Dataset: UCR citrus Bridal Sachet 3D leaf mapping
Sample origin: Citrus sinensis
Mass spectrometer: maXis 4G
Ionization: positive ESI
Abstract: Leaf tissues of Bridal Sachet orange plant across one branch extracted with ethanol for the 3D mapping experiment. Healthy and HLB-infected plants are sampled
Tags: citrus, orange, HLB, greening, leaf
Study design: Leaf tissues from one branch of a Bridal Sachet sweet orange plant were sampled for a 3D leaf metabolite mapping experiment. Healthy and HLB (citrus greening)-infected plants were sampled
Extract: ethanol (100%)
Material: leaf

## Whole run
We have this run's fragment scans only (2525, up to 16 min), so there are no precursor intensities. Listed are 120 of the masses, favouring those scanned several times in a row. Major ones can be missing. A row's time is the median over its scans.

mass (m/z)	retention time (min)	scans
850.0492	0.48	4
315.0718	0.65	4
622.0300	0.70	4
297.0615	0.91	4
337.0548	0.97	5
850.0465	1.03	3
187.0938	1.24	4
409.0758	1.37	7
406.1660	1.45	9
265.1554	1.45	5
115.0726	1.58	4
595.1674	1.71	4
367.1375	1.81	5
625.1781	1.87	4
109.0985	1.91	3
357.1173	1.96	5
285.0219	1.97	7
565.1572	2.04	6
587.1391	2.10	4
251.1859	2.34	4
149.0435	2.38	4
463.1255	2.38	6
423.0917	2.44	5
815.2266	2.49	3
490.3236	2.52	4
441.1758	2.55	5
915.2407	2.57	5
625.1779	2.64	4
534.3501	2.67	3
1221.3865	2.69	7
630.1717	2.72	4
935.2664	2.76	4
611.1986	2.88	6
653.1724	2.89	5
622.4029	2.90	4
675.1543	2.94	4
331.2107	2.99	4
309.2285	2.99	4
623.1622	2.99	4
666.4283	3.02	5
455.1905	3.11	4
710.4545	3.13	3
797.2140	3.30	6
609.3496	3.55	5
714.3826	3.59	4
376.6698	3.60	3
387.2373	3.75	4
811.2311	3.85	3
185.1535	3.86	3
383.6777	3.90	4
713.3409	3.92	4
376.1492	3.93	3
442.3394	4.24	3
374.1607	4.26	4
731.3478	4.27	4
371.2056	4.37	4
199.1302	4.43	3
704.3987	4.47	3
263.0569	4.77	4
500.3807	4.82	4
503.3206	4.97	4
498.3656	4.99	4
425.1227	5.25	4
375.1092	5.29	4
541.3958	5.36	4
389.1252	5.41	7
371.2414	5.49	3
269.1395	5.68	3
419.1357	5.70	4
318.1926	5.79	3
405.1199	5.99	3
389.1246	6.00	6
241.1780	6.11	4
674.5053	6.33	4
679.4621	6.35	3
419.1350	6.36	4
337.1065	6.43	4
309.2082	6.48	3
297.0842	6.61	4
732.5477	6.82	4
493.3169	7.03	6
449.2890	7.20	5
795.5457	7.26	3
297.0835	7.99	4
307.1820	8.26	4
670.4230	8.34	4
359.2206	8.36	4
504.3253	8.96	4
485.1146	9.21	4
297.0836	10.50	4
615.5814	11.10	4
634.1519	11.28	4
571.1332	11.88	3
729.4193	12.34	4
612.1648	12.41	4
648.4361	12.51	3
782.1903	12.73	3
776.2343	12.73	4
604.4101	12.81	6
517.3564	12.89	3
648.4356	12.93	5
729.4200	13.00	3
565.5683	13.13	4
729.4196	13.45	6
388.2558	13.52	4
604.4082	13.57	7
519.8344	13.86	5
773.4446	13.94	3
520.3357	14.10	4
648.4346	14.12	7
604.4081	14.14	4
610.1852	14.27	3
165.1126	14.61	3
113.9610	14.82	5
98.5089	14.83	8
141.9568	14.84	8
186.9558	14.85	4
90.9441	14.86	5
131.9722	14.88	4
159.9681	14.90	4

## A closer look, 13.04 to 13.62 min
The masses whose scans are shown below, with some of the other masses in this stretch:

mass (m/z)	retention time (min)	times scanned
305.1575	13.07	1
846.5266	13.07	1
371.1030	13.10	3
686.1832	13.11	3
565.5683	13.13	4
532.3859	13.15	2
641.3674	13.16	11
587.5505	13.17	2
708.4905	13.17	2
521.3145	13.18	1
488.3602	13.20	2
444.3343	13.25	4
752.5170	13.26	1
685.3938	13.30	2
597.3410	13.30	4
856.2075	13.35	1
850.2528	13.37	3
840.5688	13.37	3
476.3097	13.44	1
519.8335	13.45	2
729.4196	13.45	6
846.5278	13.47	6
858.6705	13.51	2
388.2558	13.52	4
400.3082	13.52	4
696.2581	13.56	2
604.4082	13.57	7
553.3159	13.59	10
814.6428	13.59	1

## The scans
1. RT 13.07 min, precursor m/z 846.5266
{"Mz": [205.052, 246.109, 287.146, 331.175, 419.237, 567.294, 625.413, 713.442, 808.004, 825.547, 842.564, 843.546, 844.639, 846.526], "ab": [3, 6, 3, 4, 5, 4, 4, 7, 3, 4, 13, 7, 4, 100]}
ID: Composition C36H80NO20+; not identified further. Another ion of the same compound would help confirm this.

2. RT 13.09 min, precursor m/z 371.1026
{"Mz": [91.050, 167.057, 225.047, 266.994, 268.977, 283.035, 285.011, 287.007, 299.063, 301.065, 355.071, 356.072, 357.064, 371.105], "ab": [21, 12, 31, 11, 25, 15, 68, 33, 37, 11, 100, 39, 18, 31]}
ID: Reads as siloxane background ion. (p = 0.95)

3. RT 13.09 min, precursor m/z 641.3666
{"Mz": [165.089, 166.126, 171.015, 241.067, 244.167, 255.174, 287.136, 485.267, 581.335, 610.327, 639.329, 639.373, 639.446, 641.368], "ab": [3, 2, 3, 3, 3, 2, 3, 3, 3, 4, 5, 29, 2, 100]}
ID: Composition C32H58KO10+; not identified further. Another ion of the same compound would help confirm this.

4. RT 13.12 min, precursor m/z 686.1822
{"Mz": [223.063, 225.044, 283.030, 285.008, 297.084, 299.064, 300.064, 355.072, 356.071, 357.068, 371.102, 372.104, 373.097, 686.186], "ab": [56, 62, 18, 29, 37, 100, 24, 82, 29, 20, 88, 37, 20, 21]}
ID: Reads as siloxane background ion. This scan alone may not settle the call. (p = 0.93)

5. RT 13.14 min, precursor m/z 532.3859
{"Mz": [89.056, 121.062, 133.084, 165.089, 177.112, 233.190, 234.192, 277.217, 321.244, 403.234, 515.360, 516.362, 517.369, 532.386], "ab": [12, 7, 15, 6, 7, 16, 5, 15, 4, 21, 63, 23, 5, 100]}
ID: Likely CC(C)(C)CC(C)(C)c1ccc(OCCOCCOCCOCCOCCOCCOCCO)cc1 (C28H50O8, [M+NH4]+). (p = 0.76). Likely class: Benzene and substituted derivatives.
Possible structures for C28H50O8 [M+NH4]+ (probability): CC(C)(C)CC(C)(C)c1ccc(OCCOCCOCCOCCOCCOCCOCCO)cc1, p=76%; CCCCCC(C)(C)c1ccc(OCCOCCOCCOCCOCCOCCOCCO)cc1, p=4%; none of these, p=20%
Peak formulas, by exact mass: 165.089 = C10H13O2+; 233.190 = C16H25O+ (*CCOc1ccc(C(C)(C)CC(C)(C)C)cc1); 277.217 = C18H29O2+ (*CCOCCOc1ccc(C(C)(C)CC(C)(C)C)cc1); 403.234 = C20H35O8+ (*c1ccc(OCCOCCOCCOCCOCCOCCOCCO)cc1); 515.360 = C28H51O8+ loss of NH3; 532.386 = C28H54NO8+ precursor

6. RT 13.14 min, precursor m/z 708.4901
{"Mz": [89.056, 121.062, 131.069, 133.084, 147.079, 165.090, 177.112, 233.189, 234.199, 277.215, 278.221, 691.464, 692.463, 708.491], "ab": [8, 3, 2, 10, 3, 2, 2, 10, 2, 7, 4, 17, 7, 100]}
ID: [M+NH4]+ of C36H66O12; best candidate, uncertain: Octoxynol-11, CC(C)(C)CC(C)(C)c1ccc(OCCOCCOCCOCCOCCOCCOCCOCCOCCOCCOCCO)cc1. (p = 0.51).
Possible structures for C36H66O12 [M+NH4]+ (probability): Octoxynol-11, CC(C)(C)CC(C)(C)c1ccc(OCCOCCOCCOCCOCCOCCOCCOCCOCCOCCOCCO)cc1, p=51%; CCCCCCCCc1ccc(OCCOCCOCCOCCOCCOCCOCCOCCOCCOCCOCCO)cc1, p=11%; none of these, p=38%
Peak formulas, by exact mass: 131.069 = C6H11O3+; 133.084 = C6H13O3+; 147.079 = C10H11O+; 165.090 = C10H13O2+; 177.112 = C8H17O4+; 233.189 = C16H25O+; 277.215 = C18H29O2+; 691.464 = C36H67O12+ loss of NH3; 708.491 = C36H70NO12+ precursor

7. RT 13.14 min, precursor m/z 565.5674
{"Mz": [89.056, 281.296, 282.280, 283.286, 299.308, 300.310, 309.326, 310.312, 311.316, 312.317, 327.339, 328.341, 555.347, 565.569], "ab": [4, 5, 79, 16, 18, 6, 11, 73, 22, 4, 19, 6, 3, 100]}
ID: [M+H]+ of C36H72N2O2; probably N-[2-(hexadecanoylamino)ethyl]octadecanamide, CCCCCCCCCCCCCCCCCC(=O)NCCNC(=O)CCCCCCCCCCCCCCC or a near isomer.

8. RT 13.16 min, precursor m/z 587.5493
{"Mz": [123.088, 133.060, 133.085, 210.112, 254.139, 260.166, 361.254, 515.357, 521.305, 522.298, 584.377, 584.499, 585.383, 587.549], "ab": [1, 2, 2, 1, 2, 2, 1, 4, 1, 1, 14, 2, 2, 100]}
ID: Comes out with scan 7, and together they fit one molecule, C36H72N2O2, as [M+H]+ there and [M+Na]+ here. The ion is then C36H72N2NaO2+.

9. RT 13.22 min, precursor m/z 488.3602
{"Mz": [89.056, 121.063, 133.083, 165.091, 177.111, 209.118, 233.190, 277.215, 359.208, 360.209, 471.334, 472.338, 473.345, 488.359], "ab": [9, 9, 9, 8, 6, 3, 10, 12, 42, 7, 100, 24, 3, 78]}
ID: Likely CC(C)(C)CC(C)(C)c1ccc(OCCOCCOCCOCCOCCOCCO)cc1 (C26H46O7, [M+NH4]+). (p = 0.77).
Possible structures for C26H46O7 [M+NH4]+ (probability): CC(C)(C)CC(C)(C)c1ccc(OCCOCCOCCOCCOCCOCCO)cc1, p=77%; none of these, p=23%
Peak formulas, by exact mass: 121.063 = C8H9O+; 165.091 = C10H13O2+; 233.190 = C16H25O+ (*CCOc1ccc(C(C)(C)CC(C)(C)C)cc1); 359.208 = C18H31O7+ (*c1ccc(OCCOCCOCCOCCOCCOCCO)cc1); 471.334 = C26H47O7+ loss of NH3; 488.359 = C26H50NO7+ precursor

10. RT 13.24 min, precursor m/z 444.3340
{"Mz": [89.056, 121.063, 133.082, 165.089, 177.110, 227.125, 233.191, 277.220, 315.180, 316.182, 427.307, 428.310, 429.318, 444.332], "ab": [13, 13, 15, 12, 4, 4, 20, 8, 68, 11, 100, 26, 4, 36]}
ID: Likely CC(C)(C)CC(C)(C)c1ccc(OCCOCCOCCOCCOCCO)cc1 (C24H42O6, [M+NH4]+). (p = 0.75). Likely class: Benzene and substituted derivatives.
Possible structures for C24H42O6 [M+NH4]+ (probability): CC(C)(C)CC(C)(C)c1ccc(OCCOCCOCCOCCOCCO)cc1, p=75%; CCCCCC(C)(C)c1ccc(OCCOCCOCCOCCOCCO)cc1, p=5%; none of these, p=20%
Peak formulas, by exact mass: 121.063 = C8H9O+; 165.089 = C10H13O2+; 227.125 = C12H19O4+; 233.191 = C16H25O+ (*CCOc1ccc(C(C)(C)CC(C)(C)C)cc1); 315.180 = C16H27O6+ (*c1ccc(OCCOCCOCCOCCOCCO)cc1); 427.307 = C24H43O6+ loss of NH3; 444.332 = C24H46NO6+ precursor

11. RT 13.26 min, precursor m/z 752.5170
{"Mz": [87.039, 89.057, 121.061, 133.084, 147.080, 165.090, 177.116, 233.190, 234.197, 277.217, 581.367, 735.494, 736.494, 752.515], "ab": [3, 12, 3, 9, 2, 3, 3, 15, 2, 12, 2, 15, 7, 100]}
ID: Composition C38H74NO13+; not identified further. (p = 0.99).
Peak formulas, by exact mass: 133.084 = C6H13O3+; 147.080 = C10H11O+; 165.090 = C10H13O2+; 233.190 = C16H25O+; 277.217 = C18H29O2+; 752.515 = C38H74NO13+ precursor

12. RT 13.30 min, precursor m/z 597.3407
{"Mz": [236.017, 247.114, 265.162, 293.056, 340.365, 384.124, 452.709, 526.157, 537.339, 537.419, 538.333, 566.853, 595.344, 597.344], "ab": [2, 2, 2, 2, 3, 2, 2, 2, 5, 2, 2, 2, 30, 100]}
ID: Composition C30H54KO9+; not identified further. Another ion of the same compound would help confirm this.

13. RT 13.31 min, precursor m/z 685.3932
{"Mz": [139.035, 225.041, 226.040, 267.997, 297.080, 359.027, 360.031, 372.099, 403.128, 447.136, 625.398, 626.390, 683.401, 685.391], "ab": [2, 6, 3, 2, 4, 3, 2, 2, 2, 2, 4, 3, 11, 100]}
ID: Composition C34H62KO11+; not identified further. Another ion of the same compound would help confirm this.

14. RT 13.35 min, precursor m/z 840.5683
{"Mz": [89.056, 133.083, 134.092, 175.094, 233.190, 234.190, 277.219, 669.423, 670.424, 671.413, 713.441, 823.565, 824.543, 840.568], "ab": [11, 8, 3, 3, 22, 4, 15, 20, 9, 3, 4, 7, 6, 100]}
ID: Composition C42H82NO15+; not identified further. This scan alone may not settle the call. (p = 0.97).
Peak formulas, by exact mass: 175.094 = C8H15O4+; 233.190 = C16H25O+; 671.413 = C32H63O14+; 840.568 = C42H82NO15+ precursor

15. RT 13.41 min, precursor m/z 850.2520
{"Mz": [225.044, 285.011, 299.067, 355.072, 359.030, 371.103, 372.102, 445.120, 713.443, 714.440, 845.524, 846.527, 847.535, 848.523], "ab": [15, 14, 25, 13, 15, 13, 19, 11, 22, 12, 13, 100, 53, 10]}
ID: Reads as siloxane background ion. This scan alone may not settle the call. (p = 0.93)

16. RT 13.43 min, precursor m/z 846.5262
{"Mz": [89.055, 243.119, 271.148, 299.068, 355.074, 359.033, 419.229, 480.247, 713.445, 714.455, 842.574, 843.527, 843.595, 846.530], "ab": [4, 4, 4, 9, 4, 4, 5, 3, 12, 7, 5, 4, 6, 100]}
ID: Composition C36H80NO20+; not identified further. Another ion of the same compound would help confirm this.

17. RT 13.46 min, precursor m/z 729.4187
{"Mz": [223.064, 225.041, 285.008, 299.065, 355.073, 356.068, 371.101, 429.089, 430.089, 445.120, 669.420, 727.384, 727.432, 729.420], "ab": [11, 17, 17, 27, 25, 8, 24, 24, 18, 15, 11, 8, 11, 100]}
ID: Composition C36H66KO12+; not identified further. Another ion of the same compound would help confirm this.

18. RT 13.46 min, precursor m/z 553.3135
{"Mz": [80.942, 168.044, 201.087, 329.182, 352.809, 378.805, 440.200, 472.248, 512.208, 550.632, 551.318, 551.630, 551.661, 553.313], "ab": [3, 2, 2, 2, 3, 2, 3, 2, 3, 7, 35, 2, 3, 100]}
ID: Ion formula probably C28H50KO8+. Another ion of the same compound would help confirm this.

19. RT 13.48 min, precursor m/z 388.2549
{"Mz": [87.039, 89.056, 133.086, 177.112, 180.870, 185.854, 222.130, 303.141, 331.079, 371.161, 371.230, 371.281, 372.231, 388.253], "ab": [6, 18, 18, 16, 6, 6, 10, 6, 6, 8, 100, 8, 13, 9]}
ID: Likely Octaethylene glycol, OCCOCCOCCOCCOCCOCCOCCOCCO (C16H34O9, [M+NH4]+). This scan alone may not settle the call. (p = 0.85).
Possible structures for C16H34O9 [M+NH4]+ (probability): Octaethylene glycol, OCCOCCOCCOCCOCCOCCOCCOCCO, p=85%; none of these, p=15%
Peak formulas, by exact mass: 133.086 = C6H13O3+ (*CCOCCOCCO); 177.112 = C8H17O4+ (*CCOCCOCCOCCO); 371.230 = C16H35O9+ loss of NH3; 388.253 = C16H38NO9+ precursor

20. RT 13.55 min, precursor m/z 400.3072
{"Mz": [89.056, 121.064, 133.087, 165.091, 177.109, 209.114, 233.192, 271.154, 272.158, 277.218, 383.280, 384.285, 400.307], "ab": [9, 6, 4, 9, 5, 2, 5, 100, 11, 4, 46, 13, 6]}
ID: [M+NH4]+ of C22H38O5; best candidate, uncertain: Triton X-45(n=4), CC(C)(C)CC(C)(C)c1ccc(OCCOCCOCCOCCO)cc1. (p = 0.68). Likely class: Benzene and substituted derivatives.
Possible structures for C22H38O5 [M+NH4]+ (probability): Triton X-45(n=4), CC(C)(C)CC(C)(C)c1ccc(OCCOCCOCCOCCO)cc1, p=68%; CCCCCC(C)(C)c1ccc(OCCOCCOCCOCCO)cc1, p=3%; none of these, p=29%
Peak formulas, by exact mass: 121.064 = C8H9O+; 165.091 = C10H13O2+; 271.154 = C14H23O5+; 383.280 = C22H39O5+ loss of NH3; 400.307 = C22H42NO5+ precursor

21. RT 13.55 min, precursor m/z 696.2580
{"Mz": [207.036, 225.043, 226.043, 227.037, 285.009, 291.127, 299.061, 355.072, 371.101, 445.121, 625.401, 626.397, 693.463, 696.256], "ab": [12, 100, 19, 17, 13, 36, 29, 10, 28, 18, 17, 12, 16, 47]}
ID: Reads as siloxane background ion. (p = 0.95)

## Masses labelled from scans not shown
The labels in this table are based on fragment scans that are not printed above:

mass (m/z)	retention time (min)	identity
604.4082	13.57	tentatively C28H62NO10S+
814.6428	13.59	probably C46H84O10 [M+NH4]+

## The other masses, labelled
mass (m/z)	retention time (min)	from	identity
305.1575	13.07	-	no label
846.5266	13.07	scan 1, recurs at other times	probably C36H80NO20+ (perhaps background, or a peak's tail)
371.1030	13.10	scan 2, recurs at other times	probably a siloxane background ion (perhaps background, or a peak's tail)
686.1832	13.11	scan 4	probably a siloxane background ion
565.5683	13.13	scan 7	likely N-[2-(hexadecanoylamino)ethyl]octadecanamide or an isomer, C36H72N2O2 [M+H]+, usually a lab contaminant
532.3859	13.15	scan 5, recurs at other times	likely CC(C)(C)CC(C)(C)c1ccc(OCCOCCOCCOCCOCCOCCOCCO)cc1, C28H50O8 [M+NH4]+, usually a lab contaminant (perhaps background, or a peak's tail)
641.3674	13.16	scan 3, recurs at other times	probably C32H58KO10+ (perhaps background, or a peak's tail)
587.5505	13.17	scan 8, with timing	probably [M+Na]+ of the molecule that gives 565.5683 (likely N-[2-(hexadecanoylamino)ethyl]octadecanamide or an isomer), usually a lab contaminant
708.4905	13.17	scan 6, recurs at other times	tentatively Octoxynol-11, C36H66O12 [M+NH4]+, usually a lab contaminant (perhaps background, or a peak's tail)
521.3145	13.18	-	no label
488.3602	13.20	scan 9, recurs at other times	likely CC(C)(C)CC(C)(C)c1ccc(OCCOCCOCCOCCOCCOCCO)cc1, C26H46O7 [M+NH4]+, usually a lab contaminant (perhaps background, or a peak's tail)
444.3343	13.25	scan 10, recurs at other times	likely CC(C)(C)CC(C)(C)c1ccc(OCCOCCOCCOCCOCCO)cc1, C24H42O6 [M+NH4]+, usually a lab contaminant (perhaps background, or a peak's tail)
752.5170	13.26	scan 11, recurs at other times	C38H74NO13+ (perhaps background, or a peak's tail)
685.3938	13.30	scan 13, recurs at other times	probably C34H62KO11+ (perhaps background, or a peak's tail)
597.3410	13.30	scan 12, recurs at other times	probably C30H54KO9+ (perhaps background, or a peak's tail)
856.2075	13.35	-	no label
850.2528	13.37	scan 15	probably a siloxane background ion
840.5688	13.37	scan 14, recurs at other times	probably C42H82NO15+ (perhaps background, or a peak's tail)
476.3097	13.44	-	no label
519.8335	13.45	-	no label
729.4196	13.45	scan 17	probably C36H66KO12+
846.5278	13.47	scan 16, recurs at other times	probably C36H80NO20+ (perhaps background, or a peak's tail)
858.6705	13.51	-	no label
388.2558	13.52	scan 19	likely Octaethylene glycol, C16H34O9 [M+NH4]+, usually a lab contaminant
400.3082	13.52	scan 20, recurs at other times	tentatively Triton X-45(n=4), C22H38O5 [M+NH4]+, usually a lab contaminant (perhaps background, or a peak's tail)
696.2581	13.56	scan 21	probably a siloxane background ion
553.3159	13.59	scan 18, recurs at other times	tentatively C28H50KO8+ (perhaps background, or a peak's tail)

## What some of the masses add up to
- At 13.13 min, 2 masses probably come from one molecule, likely N-[2-(hexadecanoylamino)ethyl]octadecanamide or an isomer (C36H72N2O2), usually a lab contaminant: 565.5683 [M+H]+ and 587.5505 [M+Na]+.